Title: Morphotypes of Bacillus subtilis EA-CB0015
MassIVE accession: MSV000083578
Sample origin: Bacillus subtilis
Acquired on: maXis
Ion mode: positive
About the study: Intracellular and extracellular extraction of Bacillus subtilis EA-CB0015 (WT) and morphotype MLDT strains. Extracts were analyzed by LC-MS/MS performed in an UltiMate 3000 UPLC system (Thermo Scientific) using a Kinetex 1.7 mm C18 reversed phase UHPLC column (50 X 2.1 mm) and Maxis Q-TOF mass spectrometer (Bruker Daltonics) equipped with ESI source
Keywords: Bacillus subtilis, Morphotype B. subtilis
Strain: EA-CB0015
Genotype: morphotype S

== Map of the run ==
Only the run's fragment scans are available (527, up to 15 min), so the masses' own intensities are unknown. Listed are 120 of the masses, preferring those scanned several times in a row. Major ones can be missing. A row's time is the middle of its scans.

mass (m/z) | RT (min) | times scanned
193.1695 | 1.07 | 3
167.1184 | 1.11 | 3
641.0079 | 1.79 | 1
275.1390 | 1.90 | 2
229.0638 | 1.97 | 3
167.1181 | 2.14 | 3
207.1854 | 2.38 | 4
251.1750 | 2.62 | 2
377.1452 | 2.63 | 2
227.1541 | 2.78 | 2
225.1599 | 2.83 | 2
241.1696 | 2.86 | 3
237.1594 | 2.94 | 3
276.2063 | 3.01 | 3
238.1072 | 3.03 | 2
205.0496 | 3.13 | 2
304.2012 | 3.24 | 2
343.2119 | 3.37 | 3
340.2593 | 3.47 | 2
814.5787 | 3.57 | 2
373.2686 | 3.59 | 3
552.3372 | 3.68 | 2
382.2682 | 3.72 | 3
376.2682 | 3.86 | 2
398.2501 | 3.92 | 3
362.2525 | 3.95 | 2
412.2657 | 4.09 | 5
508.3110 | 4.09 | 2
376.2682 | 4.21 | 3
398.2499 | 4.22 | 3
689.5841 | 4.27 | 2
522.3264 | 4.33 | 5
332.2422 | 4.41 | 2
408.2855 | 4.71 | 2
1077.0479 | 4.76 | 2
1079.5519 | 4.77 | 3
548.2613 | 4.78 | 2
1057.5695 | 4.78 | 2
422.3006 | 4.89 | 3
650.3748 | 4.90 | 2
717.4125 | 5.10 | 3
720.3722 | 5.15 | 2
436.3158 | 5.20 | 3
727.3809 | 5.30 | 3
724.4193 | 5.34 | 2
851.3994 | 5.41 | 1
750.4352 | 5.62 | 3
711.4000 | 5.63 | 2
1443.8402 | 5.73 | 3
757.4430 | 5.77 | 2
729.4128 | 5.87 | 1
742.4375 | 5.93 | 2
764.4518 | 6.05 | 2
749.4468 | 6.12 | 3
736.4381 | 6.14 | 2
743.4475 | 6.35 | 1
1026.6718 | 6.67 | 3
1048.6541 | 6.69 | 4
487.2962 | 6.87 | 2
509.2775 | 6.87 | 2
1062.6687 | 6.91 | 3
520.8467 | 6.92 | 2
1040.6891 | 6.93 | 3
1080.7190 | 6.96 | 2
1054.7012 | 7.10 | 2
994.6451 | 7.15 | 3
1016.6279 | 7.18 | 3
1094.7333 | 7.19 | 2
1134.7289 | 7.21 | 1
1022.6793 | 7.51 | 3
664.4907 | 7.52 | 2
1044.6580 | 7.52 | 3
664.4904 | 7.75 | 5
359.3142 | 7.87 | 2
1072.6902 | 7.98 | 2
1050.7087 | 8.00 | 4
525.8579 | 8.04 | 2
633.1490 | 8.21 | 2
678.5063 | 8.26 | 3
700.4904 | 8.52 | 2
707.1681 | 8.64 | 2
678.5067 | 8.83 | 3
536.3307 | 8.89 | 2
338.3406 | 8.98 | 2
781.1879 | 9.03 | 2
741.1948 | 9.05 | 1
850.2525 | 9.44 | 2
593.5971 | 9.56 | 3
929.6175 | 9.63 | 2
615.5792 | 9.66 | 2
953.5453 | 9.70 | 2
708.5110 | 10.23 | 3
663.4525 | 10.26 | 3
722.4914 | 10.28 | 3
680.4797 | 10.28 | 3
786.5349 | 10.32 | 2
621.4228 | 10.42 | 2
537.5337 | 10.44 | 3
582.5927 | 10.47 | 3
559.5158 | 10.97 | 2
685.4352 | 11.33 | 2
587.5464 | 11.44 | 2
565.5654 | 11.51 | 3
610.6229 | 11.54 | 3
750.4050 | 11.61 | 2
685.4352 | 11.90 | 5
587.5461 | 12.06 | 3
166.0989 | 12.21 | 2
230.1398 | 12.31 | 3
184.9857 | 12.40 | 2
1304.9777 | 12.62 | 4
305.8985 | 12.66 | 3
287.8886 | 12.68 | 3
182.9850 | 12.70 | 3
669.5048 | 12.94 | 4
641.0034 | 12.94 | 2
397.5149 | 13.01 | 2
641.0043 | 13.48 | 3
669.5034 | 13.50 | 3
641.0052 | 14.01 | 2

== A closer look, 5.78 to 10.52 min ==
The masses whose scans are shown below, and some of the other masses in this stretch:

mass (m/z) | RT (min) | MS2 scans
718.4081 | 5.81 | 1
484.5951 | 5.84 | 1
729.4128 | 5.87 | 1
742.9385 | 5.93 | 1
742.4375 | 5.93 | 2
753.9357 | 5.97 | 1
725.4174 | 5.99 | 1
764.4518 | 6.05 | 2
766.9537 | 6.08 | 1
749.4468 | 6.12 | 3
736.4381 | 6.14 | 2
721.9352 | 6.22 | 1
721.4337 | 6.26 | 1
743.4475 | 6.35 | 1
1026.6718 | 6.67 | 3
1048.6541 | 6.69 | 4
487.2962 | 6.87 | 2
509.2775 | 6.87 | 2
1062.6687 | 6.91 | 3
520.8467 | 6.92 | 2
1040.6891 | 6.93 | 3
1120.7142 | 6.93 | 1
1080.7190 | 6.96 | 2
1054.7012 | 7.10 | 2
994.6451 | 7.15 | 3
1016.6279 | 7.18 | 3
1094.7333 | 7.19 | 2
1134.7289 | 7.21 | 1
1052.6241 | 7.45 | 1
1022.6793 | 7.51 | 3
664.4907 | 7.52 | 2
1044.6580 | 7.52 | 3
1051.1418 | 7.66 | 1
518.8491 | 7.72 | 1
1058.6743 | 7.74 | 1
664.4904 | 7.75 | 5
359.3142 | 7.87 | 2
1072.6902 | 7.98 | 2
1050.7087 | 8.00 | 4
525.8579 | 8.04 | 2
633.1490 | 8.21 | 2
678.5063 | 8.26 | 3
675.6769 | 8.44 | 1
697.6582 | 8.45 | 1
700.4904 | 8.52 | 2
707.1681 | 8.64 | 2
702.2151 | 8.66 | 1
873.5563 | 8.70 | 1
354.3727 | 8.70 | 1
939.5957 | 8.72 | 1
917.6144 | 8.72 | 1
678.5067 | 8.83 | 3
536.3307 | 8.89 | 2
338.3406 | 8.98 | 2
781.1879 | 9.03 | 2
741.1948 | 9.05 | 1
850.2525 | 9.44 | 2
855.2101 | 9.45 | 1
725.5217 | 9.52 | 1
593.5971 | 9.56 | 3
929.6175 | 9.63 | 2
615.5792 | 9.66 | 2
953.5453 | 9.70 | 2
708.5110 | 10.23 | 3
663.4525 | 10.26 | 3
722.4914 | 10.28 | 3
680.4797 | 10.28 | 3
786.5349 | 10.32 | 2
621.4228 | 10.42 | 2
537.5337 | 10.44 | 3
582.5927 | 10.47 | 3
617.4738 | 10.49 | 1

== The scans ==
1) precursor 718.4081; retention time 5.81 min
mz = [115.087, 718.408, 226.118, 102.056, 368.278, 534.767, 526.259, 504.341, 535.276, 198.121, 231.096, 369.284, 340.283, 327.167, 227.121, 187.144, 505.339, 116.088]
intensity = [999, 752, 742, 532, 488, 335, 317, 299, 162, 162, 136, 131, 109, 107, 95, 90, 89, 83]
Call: Fragments with one fitting formula: 115.087 C5H11N2O+, 102.056 C4H8NO2+. No confident formula. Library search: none.

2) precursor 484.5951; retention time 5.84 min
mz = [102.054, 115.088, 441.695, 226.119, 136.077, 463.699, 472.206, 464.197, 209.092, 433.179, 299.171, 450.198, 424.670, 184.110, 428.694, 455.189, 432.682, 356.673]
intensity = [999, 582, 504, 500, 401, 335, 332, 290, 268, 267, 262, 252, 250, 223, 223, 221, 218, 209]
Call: Fragments with one fitting formula: 115.088 C5H11N2O+, 102.054 C4H8NO2+. No confident formula. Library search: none.

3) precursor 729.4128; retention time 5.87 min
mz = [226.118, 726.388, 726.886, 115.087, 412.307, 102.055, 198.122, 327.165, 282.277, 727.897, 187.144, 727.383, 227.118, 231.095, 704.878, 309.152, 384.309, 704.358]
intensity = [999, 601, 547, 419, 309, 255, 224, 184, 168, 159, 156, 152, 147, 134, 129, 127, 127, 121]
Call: Fragments with one fitting formula: 115.087 C5H11N2O+, 102.055 C4H8NO2+. No confident formula. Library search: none.

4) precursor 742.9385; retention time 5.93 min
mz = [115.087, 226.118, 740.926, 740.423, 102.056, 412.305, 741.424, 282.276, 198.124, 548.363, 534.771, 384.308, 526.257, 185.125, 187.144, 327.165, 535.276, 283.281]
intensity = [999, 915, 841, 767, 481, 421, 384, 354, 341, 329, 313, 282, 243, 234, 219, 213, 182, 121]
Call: Fragments with one fitting formula: 115.087 C5H11N2O+, 102.056 C4H8NO2+. No confident formula. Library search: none.

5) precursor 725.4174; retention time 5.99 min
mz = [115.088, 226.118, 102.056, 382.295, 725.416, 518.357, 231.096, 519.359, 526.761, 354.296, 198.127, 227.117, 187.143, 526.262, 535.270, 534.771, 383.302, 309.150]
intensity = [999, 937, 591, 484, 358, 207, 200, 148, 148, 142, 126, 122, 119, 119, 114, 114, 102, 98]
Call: Fragments with one fitting formula: 115.088 C5H11N2O+, 102.056 C4H8NO2+. No confident formula. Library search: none.

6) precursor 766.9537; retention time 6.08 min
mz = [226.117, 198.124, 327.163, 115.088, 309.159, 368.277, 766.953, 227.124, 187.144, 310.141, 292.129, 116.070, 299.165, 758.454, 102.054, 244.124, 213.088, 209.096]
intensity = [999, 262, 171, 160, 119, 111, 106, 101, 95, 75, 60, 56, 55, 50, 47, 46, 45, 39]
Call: Fragments with one fitting formula: 116.070 C5H10NO2+, 115.088 C5H11N2O+. No confident formula. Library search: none.

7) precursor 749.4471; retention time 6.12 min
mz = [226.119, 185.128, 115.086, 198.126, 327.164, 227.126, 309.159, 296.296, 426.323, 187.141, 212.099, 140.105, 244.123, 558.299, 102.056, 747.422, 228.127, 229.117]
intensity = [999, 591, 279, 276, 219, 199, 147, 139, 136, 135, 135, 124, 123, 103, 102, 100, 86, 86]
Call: Fragments with one fitting formula: 115.086 C5H11N2O+, 102.056 C4H8NO2+. No confident formula. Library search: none.

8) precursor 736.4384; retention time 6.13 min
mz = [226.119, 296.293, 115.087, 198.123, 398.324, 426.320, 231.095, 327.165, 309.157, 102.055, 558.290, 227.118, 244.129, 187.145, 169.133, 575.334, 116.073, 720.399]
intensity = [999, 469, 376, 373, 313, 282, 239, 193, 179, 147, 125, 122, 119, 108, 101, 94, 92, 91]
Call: Fragments with one fitting formula: 115.087 C5H11N2O+, 102.055 C4H8NO2+. No confident formula. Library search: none.

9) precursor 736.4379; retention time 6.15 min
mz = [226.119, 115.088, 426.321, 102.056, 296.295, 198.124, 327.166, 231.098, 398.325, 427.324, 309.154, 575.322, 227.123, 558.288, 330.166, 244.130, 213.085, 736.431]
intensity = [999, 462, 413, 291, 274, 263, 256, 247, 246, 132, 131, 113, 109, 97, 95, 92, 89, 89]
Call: Fragments with one fitting formula: 115.088 C5H11N2O+, 102.056 C4H8NO2+. No confident formula. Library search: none.

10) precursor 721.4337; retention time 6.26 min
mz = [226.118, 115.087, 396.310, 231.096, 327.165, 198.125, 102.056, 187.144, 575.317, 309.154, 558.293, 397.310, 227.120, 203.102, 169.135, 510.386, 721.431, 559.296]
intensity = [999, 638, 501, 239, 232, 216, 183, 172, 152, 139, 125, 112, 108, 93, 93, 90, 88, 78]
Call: Fragments with one fitting formula: 115.087 C5H11N2O+, 102.056 C4H8NO2+. No confident formula. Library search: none.

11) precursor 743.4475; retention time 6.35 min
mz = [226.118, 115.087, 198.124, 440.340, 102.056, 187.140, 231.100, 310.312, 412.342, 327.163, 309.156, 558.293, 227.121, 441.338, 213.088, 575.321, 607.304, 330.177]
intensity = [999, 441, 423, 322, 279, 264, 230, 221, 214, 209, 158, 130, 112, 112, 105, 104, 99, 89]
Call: Fragments with one fitting formula: 115.087 C5H11N2O+, 102.056 C4H8NO2+. No confident formula. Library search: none.

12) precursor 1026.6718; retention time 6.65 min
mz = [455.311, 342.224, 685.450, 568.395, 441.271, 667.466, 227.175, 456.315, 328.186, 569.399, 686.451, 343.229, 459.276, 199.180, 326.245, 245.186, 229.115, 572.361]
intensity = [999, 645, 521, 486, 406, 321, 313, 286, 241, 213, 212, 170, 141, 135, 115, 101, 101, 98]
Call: [M+H]+ of C51H91N7O14; a weak lead is CC(C)CCCCCCCC(O)CC(=O)NC(CCC(=O)O)C(=O)NC(CC(C)C)C(=O)NC(CC(C)C)C(=O)NC(C(=O)NC(CC(=O)O)C(=O)NC(CC(C)C)C(=O)NC(CC(C)C)C(=O)O)C(C)C or something close to it.
Peak formulas, by exact mass: 326.245 = C17H32N3O3+; 245.186 = C12H25N2O3+; 229.115 = C5H17N4O6+; 227.175 = C12H23N2O2+; 199.180 = C11H23N2O+
Ranked candidates for C51H91N7O14 [M+H]+: 31% CC(C)CCCCCCCC(O)CC(=O)NC(CCC(=O)O)C(=O)NC(CC(C)C)C(=O)NC(CC(C)C)C(=O)NC(C(=O)NC(CC(=O)O)C(=O)NC(CC(C)C)C(=O)NC(CC(C)C)C(=O)O)C(C)C; 69% none of these

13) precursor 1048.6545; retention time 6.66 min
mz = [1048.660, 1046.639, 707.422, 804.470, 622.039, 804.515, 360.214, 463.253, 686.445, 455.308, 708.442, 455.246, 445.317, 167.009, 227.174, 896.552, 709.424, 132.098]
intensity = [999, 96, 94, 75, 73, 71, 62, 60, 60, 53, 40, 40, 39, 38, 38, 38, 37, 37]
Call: Comes out with scan 12, and the two masses fit one molecule, C51H91N7O14, as [M+H]+ there and [M+Na]+ here. That would make the ion C51H91N7NaO14+.

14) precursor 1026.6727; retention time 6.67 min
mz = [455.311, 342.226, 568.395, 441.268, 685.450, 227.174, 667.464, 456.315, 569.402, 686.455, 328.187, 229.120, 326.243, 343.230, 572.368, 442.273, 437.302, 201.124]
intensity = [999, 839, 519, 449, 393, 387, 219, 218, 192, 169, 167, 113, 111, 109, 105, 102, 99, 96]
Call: [M+H]+ of C51H91N7O14; a weak lead is CC(C)CCCCCCCC(O)CC(=O)NC(CCC(=O)O)C(=O)NC(CC(C)C)C(=O)NC(CC(C)C)C(=O)NC(C(=O)NC(CC(=O)O)C(=O)NC(CC(C)C)C(=O)NC(CC(C)C)C(=O)O)C(C)C or something close to it. Class: Carboxylic acids and derivatives.
Peak formulas, by exact mass: 201.124 = C9H17N2O3+
Ranked candidates for C51H91N7O14 [M+H]+: 31% CC(C)CCCCCCCC(O)CC(=O)NC(CCC(=O)O)C(=O)NC(CC(C)C)C(=O)NC(CC(C)C)C(=O)NC(C(=O)NC(CC(=O)O)C(=O)NC(CC(C)C)C(=O)NC(CC(C)C)C(=O)O)C(C)C; 69% none of these

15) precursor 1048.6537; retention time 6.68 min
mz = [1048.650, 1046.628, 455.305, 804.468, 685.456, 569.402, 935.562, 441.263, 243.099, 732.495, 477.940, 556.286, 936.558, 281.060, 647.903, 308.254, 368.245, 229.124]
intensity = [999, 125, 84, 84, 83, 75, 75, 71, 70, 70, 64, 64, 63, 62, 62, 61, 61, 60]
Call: Appears at about the same time as scan 12, and the two masses fit one molecule, C51H91N7O14, as [M+H]+ there and [M+Na]+ here. The ion is then C51H91N7NaO14+.

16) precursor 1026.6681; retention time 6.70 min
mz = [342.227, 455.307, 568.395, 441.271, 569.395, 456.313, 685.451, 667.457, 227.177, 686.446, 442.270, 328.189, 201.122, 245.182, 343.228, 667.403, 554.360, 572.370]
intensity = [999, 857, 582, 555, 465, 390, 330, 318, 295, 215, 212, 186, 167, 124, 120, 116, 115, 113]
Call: [M+H]+ of C51H91N7O14; a weak lead is CC(C)CCCCCCCC(O)CC(=O)NC(CCC(=O)O)C(=O)NC(CC(C)C)C(=O)NC(CC(C)C)C(=O)NC(C(=O)NC(CC(=O)O)C(=O)NC(CC(C)C)C(=O)NC(CC(C)C)C(=O)O)C(C)C or something close to it. Class: Carboxylic acids and derivatives.
Peak formulas, by exact mass: 227.177 = C12H23N2O2+
Ranked candidates for C51H91N7O14 [M+H]+: 31% CC(C)CCCCCCCC(O)CC(=O)NC(CCC(=O)O)C(=O)NC(CC(C)C)C(=O)NC(CC(C)C)C(=O)NC(C(=O)NC(CC(=O)O)C(=O)NC(CC(C)C)C(=O)NC(CC(C)C)C(=O)O)C(C)C; 69% none of these

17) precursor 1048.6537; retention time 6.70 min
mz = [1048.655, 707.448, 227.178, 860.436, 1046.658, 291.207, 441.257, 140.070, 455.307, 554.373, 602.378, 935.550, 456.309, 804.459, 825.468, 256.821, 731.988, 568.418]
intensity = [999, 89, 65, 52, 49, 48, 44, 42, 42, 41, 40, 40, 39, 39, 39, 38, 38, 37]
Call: Elutes with scan 12, and the two masses fit one molecule, C51H91N7O14, as [M+H]+ there and [M+Na]+ here. [M+Na]+ of C51H91N7O14; a weak lead is CC(C)CCCCCCCC(O)CC(=O)NC(CCC(=O)O)C(=O)NC(CC(C)C)C(=O)NC(CC(C)C)C(=O)NC(C(=O)NC(CC(=O)O)C(=O)NC(CC(C)C)C(=O)NC(CC(C)C)C(=O)O)C(C)C or something close to it. Class: Carboxylic acids and derivatives. This ion alone may not settle the call.

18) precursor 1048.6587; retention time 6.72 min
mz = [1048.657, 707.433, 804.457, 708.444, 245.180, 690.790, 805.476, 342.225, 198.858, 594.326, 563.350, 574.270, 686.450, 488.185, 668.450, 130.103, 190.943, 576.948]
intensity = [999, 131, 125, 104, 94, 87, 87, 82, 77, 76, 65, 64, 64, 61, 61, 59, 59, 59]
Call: Comes out with scan 12, and the two masses fit one molecule, C51H91N7O14, as [M+H]+ there and [M+Na]+ here. The ion is then C51H91N7NaO14+.

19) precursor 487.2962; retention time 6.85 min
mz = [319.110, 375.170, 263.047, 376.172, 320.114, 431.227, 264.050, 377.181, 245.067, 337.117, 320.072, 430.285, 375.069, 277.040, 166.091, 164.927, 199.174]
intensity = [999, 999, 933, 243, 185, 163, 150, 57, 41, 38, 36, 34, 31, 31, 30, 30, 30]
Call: Tentatively CC(C)(C)c1cc2c(c(C(C)(C)C)c1)OP(=O)(O)Oc1c(cc(C(C)(C)C)cc1C(C)(C)C)C2 (C29H43O4P, [M+H]+).
Peak formulas, by exact mass: 375.170 = C21H28O4P+; 319.110 = C17H20O4P+; 263.047 = C13H12O4P+
Ranked candidates for C29H43O4P [M+H]+: 56% CC(C)(C)c1cc2c(c(C(C)(C)C)c1)OP(=O)(O)Oc1c(cc(C(C)(C)C)cc1C(C)(C)C)C2; 44% none of these

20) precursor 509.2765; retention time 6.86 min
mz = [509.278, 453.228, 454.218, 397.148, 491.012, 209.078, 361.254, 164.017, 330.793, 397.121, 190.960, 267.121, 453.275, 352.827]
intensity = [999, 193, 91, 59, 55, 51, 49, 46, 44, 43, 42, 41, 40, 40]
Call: Appears at about the same time as scan 19, and together they fit one molecule, C29H43O4P, as [M+H]+ there and [M+Na]+ here. That would make the ion C29H43NaO4P+.

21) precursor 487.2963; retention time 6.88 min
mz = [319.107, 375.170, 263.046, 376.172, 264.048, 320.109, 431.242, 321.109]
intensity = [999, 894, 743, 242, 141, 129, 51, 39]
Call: Tentatively CC(C)(C)c1cc2c(c(C(C)(C)C)c1)OP(=O)(O)Oc1c(cc(C(C)(C)C)cc1C(C)(C)C)C2 (C29H43O4P, [M+H]+). This scan alone may not settle the call.
Peak formulas, by exact mass: 375.170 = C21H28O4P+; 319.107 = C17H20O4P+; 263.046 = C13H12O4P+
Ranked candidates for C29H43O4P [M+H]+: 53% CC(C)(C)c1cc2c(c(C(C)(C)C)c1)OP(=O)(O)Oc1c(cc(C(C)(C)C)cc1C(C)(C)C)C2; 47% none of these

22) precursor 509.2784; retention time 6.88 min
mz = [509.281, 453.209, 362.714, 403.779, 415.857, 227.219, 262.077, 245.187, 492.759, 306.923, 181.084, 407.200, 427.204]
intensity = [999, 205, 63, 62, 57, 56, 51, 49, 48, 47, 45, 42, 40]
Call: Appears at about the same time as scan 19, and the two masses fit one molecule, C29H43O4P, as [M+H]+ there and [M+Na]+ here. That would make the ion C29H43NaO4P+.

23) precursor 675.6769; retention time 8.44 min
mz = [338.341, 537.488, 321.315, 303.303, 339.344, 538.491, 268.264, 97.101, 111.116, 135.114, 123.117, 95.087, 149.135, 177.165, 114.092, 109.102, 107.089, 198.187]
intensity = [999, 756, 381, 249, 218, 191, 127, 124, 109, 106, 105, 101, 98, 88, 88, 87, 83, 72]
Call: A weak lead: FA 22:1 amide, C22H43NO, [2M+H]+. This ion alone may not settle the call.
Peak formulas, by exact mass: 338.341 = C22H44NO+; 321.315 = C22H41O+; 268.264 = C17H34NO+; 198.187 = C12H24NO+; 177.165 = C13H21+; 135.114 = C5H15N2O2+; 123.117 = C9H15+; 114.092 = C6H12NO+; 111.116 = C8H15+; 109.102 = C8H13+; 97.101 = C7H13+; 95.087 = C7H11+

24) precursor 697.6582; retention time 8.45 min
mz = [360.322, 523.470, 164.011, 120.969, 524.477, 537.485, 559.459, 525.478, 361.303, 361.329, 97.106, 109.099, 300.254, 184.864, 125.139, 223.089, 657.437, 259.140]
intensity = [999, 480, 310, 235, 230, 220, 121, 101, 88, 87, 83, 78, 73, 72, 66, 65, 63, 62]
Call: Appears at about the same time as scan 23, and the two masses fit one molecule, C22H43NO, as [2M+H]+ there and [2M+Na]+ here. So this ion is probably C44H86N2NaO2+.
Peak formulas, by exact mass: 524.477 = C34H63NNaO+; 360.322 = C22H43NNaO+

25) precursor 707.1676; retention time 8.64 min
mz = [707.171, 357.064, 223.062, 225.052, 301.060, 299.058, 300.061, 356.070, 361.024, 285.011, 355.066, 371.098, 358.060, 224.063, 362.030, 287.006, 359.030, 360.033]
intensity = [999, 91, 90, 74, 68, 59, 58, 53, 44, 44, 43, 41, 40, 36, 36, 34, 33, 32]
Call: Likely siloxane background ion. This scan alone may not settle the call.

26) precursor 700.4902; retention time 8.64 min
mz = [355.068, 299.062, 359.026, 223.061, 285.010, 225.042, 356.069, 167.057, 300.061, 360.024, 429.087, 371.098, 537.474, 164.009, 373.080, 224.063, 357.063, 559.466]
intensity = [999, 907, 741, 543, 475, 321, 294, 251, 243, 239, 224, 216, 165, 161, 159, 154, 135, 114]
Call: Ion formula probably C36H72NNaO8P+. This scan alone may not settle the call.

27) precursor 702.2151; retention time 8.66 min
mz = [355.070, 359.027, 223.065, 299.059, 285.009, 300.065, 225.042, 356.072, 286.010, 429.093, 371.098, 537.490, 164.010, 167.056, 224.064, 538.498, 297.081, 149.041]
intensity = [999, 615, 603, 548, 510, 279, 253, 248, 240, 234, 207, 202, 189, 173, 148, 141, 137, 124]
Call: Likely siloxane background ion.

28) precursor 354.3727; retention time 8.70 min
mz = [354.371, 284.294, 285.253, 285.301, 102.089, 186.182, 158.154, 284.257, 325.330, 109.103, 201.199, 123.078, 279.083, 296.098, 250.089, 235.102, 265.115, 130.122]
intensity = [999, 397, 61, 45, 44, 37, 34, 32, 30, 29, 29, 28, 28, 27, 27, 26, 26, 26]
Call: Ion C23H48NO+, likely [M+H]+ of C23H47NO; structure open.
Peak formulas, by exact mass: 354.371 = precursor; 284.294 = C18H38NO+ loss of C5H10; 158.154 = C9H20NO+
Ranked candidates for C23H47NO [M+H]+: 18% amylamine-C18:0, CCCCCCCCCCCCCCCCCC(=O)NCCCCC; 14% N-(3-methylbutyl)octadecanamide, CCCCCCCCCCCCCCCCCC(=O)NCCC(C)C; 3% N-octadecylpentanamide, CCCCCCCCCCCCCCCCCCNC(=O)CCCC; 65% none of these

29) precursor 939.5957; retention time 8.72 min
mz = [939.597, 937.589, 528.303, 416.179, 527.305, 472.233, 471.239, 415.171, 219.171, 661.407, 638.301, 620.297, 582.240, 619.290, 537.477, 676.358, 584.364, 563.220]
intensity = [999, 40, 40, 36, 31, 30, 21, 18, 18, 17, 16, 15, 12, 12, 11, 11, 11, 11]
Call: Ion formula probably C56H84NaO10+. This ion alone may not settle the call.
Peak formulas, by exact mass: 939.597 = precursor; 527.305 = C31H43O7+; 219.171 = C13H24NaO+

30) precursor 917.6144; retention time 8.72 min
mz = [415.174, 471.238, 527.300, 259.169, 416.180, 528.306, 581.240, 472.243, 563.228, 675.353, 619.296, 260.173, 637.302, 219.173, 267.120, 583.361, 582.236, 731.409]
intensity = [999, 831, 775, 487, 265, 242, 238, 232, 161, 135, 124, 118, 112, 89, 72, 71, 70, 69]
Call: Likely CC(C)(C)c1cc(CCC(=O)OCC(CO)(COC(=O)CCc2cc(C(C)(C)C)c(O)c(C(C)(C)C)c2)COC(=O)CCc2cc(C(C)(C)C)c(O)c(C(C)(C)C)c2)cc(C(C)(C)C)c1O (C56H84O10, [M+H]+).
Peak formulas, by exact mass: 675.353 = C40H51O9+; 637.302 = C36H45O10+; 619.296 = C36H43O9+; 583.361 = C35H51O7+; 581.240 = C32H37O10+; 563.228 = C32H35O9+; 527.300 = C31H43O7+; 471.238 = C27H35O7+; 267.120 = C21H15+; 259.169 = C17H23O2+
Ranked candidates for C56H84O10 [M+H]+: 73% CC(C)(C)c1cc(CCC(=O)OCC(CO)(COC(=O)CCc2cc(C(C)(C)C)c(O)c(C(C)(C)C)c2)COC(=O)CCc2cc(C(C)(C)C)c(O)c(C(C)(C)C)c2)cc(C(C)(C)C)c1O; 27% none of these

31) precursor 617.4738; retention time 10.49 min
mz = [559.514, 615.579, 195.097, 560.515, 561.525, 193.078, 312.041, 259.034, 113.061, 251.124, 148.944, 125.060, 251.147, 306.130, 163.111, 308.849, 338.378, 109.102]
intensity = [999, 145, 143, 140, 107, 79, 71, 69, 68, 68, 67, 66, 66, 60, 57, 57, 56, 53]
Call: Fragments with one fitting formula: 113.061 C6H9O2+, 109.102 C8H13+. No confident formula. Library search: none.

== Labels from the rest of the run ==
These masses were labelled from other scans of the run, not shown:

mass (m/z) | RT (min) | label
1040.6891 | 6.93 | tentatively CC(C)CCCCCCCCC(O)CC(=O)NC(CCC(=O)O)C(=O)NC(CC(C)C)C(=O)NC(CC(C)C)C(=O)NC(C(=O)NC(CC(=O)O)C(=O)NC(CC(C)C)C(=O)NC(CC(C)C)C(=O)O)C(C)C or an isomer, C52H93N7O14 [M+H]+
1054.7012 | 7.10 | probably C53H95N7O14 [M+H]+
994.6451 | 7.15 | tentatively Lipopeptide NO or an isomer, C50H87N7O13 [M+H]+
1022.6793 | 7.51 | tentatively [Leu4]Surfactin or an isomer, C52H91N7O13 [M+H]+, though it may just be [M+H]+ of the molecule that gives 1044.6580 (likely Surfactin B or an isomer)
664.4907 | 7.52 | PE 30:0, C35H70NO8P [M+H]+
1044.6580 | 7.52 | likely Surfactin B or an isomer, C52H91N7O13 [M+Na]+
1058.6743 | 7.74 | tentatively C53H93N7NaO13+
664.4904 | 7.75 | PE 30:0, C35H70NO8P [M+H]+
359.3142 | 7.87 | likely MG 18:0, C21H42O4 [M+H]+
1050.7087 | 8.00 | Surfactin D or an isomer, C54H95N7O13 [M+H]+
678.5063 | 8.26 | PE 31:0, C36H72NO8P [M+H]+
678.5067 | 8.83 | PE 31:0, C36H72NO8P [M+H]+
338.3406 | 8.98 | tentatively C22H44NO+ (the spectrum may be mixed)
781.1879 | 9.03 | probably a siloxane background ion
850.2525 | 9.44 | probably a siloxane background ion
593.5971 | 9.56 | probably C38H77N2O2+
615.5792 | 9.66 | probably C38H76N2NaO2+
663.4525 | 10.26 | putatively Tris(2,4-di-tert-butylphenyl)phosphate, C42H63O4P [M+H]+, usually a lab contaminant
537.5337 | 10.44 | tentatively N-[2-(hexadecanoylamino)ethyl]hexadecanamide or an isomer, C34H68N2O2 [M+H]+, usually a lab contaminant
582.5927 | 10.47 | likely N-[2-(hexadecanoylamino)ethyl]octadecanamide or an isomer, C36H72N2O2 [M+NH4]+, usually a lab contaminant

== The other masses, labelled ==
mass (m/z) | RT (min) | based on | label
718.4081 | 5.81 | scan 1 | unassigned
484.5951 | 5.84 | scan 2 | unassigned
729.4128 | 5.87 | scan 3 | unassigned
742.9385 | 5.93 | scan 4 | unassigned
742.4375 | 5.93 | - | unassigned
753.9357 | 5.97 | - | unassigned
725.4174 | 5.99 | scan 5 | unassigned
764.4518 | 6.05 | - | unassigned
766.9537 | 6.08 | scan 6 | unassigned
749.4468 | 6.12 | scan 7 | unassigned
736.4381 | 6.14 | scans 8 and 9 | unassigned
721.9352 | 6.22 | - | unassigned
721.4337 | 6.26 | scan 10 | unassigned
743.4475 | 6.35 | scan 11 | unassigned
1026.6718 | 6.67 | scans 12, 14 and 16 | tentatively CC(C)CCCCCCCC(O)CC(=O)NC(CCC(=O)O)C(=O)NC(CC(C)C)C(=O)NC(CC(C)C)C(=O)NC(C(=O)NC(CC(=O)O)C(=O)NC(CC(C)C)C(=O)NC(CC(C)C)C(=O)O)C(C)C or an isomer, C51H91N7O14 [M+H]+
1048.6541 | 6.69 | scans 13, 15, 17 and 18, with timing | probably [M+Na]+ of the molecule that gives 1026.6718 (C51H91N7O14)
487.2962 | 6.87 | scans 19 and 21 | tentatively CC(C)(C)c1cc2c(c(C(C)(C)C)c1)OP(=O)(O)Oc1c(cc(C(C)(C)C)cc1C(C)(C)C)C2, C29H43O4P [M+H]+, usually a lab contaminant
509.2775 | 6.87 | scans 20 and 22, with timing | probably [M+Na]+ of the molecule that gives 487.2962 (C29H43O4P), usually a lab contaminant
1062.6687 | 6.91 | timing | probably [M+Na]+ of the molecule that gives 1040.6891 (C52H93N7O14)
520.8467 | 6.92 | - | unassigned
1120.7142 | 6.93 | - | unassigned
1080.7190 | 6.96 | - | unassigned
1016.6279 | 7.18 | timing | probably [M+Na]+ of the molecule that gives 994.6451 (tentatively Lipopeptide NO or an isomer)
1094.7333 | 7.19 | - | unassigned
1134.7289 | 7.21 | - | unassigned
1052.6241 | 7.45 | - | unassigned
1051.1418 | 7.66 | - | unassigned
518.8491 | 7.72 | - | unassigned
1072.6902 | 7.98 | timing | probably [M+Na]+ of the molecule that gives 1050.7087 (Surfactin D or an isomer)
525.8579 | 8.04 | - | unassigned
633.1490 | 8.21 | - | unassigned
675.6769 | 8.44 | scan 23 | tentatively FA 22:1 amide, C22H43NO [2M+H]+, usually a lab contaminant
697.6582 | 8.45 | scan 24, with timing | probably [2M+Na]+ of the molecule that gives 675.6769 (tentatively FA 22:1 amide), usually a lab contaminant
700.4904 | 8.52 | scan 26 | tentatively C36H72NNaO8P+
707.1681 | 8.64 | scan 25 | probably a siloxane background ion
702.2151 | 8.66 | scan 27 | probably a siloxane background ion
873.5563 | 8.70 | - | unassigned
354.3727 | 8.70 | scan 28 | probably C23H47NO [M+H]+
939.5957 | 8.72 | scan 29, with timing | probably [M+Na]+ of the molecule that gives 917.6144 (C56H84O10), usually a lab contaminant
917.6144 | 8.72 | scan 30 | likely CC(C)(C)c1cc(CCC(=O)OCC(CO)(COC(=O)CCc2cc(C(C)(C)C)c(O)c(C(C)(C)C)c2)COC(=O)CCc2cc(C(C)(C)C)c(O)c(C(C)(C)C)c2)cc(C(C)(C)C)c1O, C56H84O10 [M+H]+, usually a lab contaminant
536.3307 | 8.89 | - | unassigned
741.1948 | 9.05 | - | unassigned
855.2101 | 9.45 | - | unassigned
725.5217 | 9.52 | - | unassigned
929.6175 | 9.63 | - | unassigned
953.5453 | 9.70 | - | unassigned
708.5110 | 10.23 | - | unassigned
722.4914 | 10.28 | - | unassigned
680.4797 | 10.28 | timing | probably [M+NH4]+ of the molecule that gives 663.4525 (putatively Tris(2,4-di-tert-butylphenyl)phosphate), usually a lab contaminant
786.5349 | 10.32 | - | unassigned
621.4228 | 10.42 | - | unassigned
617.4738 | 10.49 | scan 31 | unassigned

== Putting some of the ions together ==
- At 6.67 min, 2 masses probably come from one molecule, tentatively CC(C)CCCCCCCC(O)CC(=O)NC(CCC(=O)O)C(=O)NC(CC(C)C)C(=O)NC(CC(C)C)C(=O)NC(C(=O)NC(CC(=O)O)C(=O)NC(CC(C)C)C(=O)NC(CC(C)C)C(=O)O)C(C)C or an isomer (C51H91N7O14): 1026.6718 [M+H]+ and 1048.6541 [M+Na]+.
- At 6.87 min, 2 masses probably come from one molecule, tentatively CC(C)(C)c1cc2c(c(C(C)(C)C)c1)OP(=O)(O)Oc1c(cc(C(C)(C)C)cc1C(C)(C)C)C2 (C29H43O4P), usually a lab contaminant: 487.2962 [M+H]+ and 509.2775 [M+Na]+.
- At 6.93 min, 2 masses probably come from one molecule, tentatively CC(C)CCCCCCCCC(O)CC(=O)NC(CCC(=O)O)C(=O)NC(CC(C)C)C(=O)NC(CC(C)C)C(=O)NC(C(=O)NC(CC(=O)O)C(=O)NC(CC(C)C)C(=O)NC(CC(C)C)C(=O)O)C(C)C or an isomer (C52H93N7O14): 1040.6891 [M+H]+ and 1062.6687 [M+Na]+.
- At 7.15 min, 2 masses probably come from one molecule, tentatively Lipopeptide NO or an isomer (C50H87N7O13): 994.6451 [M+H]+ and 1016.6279 [M+Na]+.
- At 8.00 min, 2 masses probably come from one molecule, Surfactin D or an isomer (C54H95N7O13): 1050.7087 [M+H]+ and 1072.6902 [M+Na]+.
- At 8.44 min, 2 masses probably come from one molecule, tentatively FA 22:1 amide (C22H43NO), usually a lab contaminant: 675.6769 [2M+H]+ and 697.6582 [2M+Na]+.
- At 8.72 min, 2 masses probably come from one molecule, likely CC(C)(C)c1cc(CCC(=O)OCC(CO)(COC(=O)CCc2cc(C(C)(C)C)c(O)c(C(C)(C)C)c2)COC(=O)CCc2cc(C(C)(C)C)c(O)c(C(C)(C)C)c2)cc(C(C)(C)C)c1O (C56H84O10), usually a lab contaminant: 917.6144 [M+H]+ and 939.5957 [M+Na]+.
- At 10.26 min, 2 masses probably come from one molecule, putatively Tris(2,4-di-tert-butylphenyl)phosphate (C42H63O4P), usually a lab contaminant: 663.4525 [M+H]+ and 680.4797 [M+NH4]+.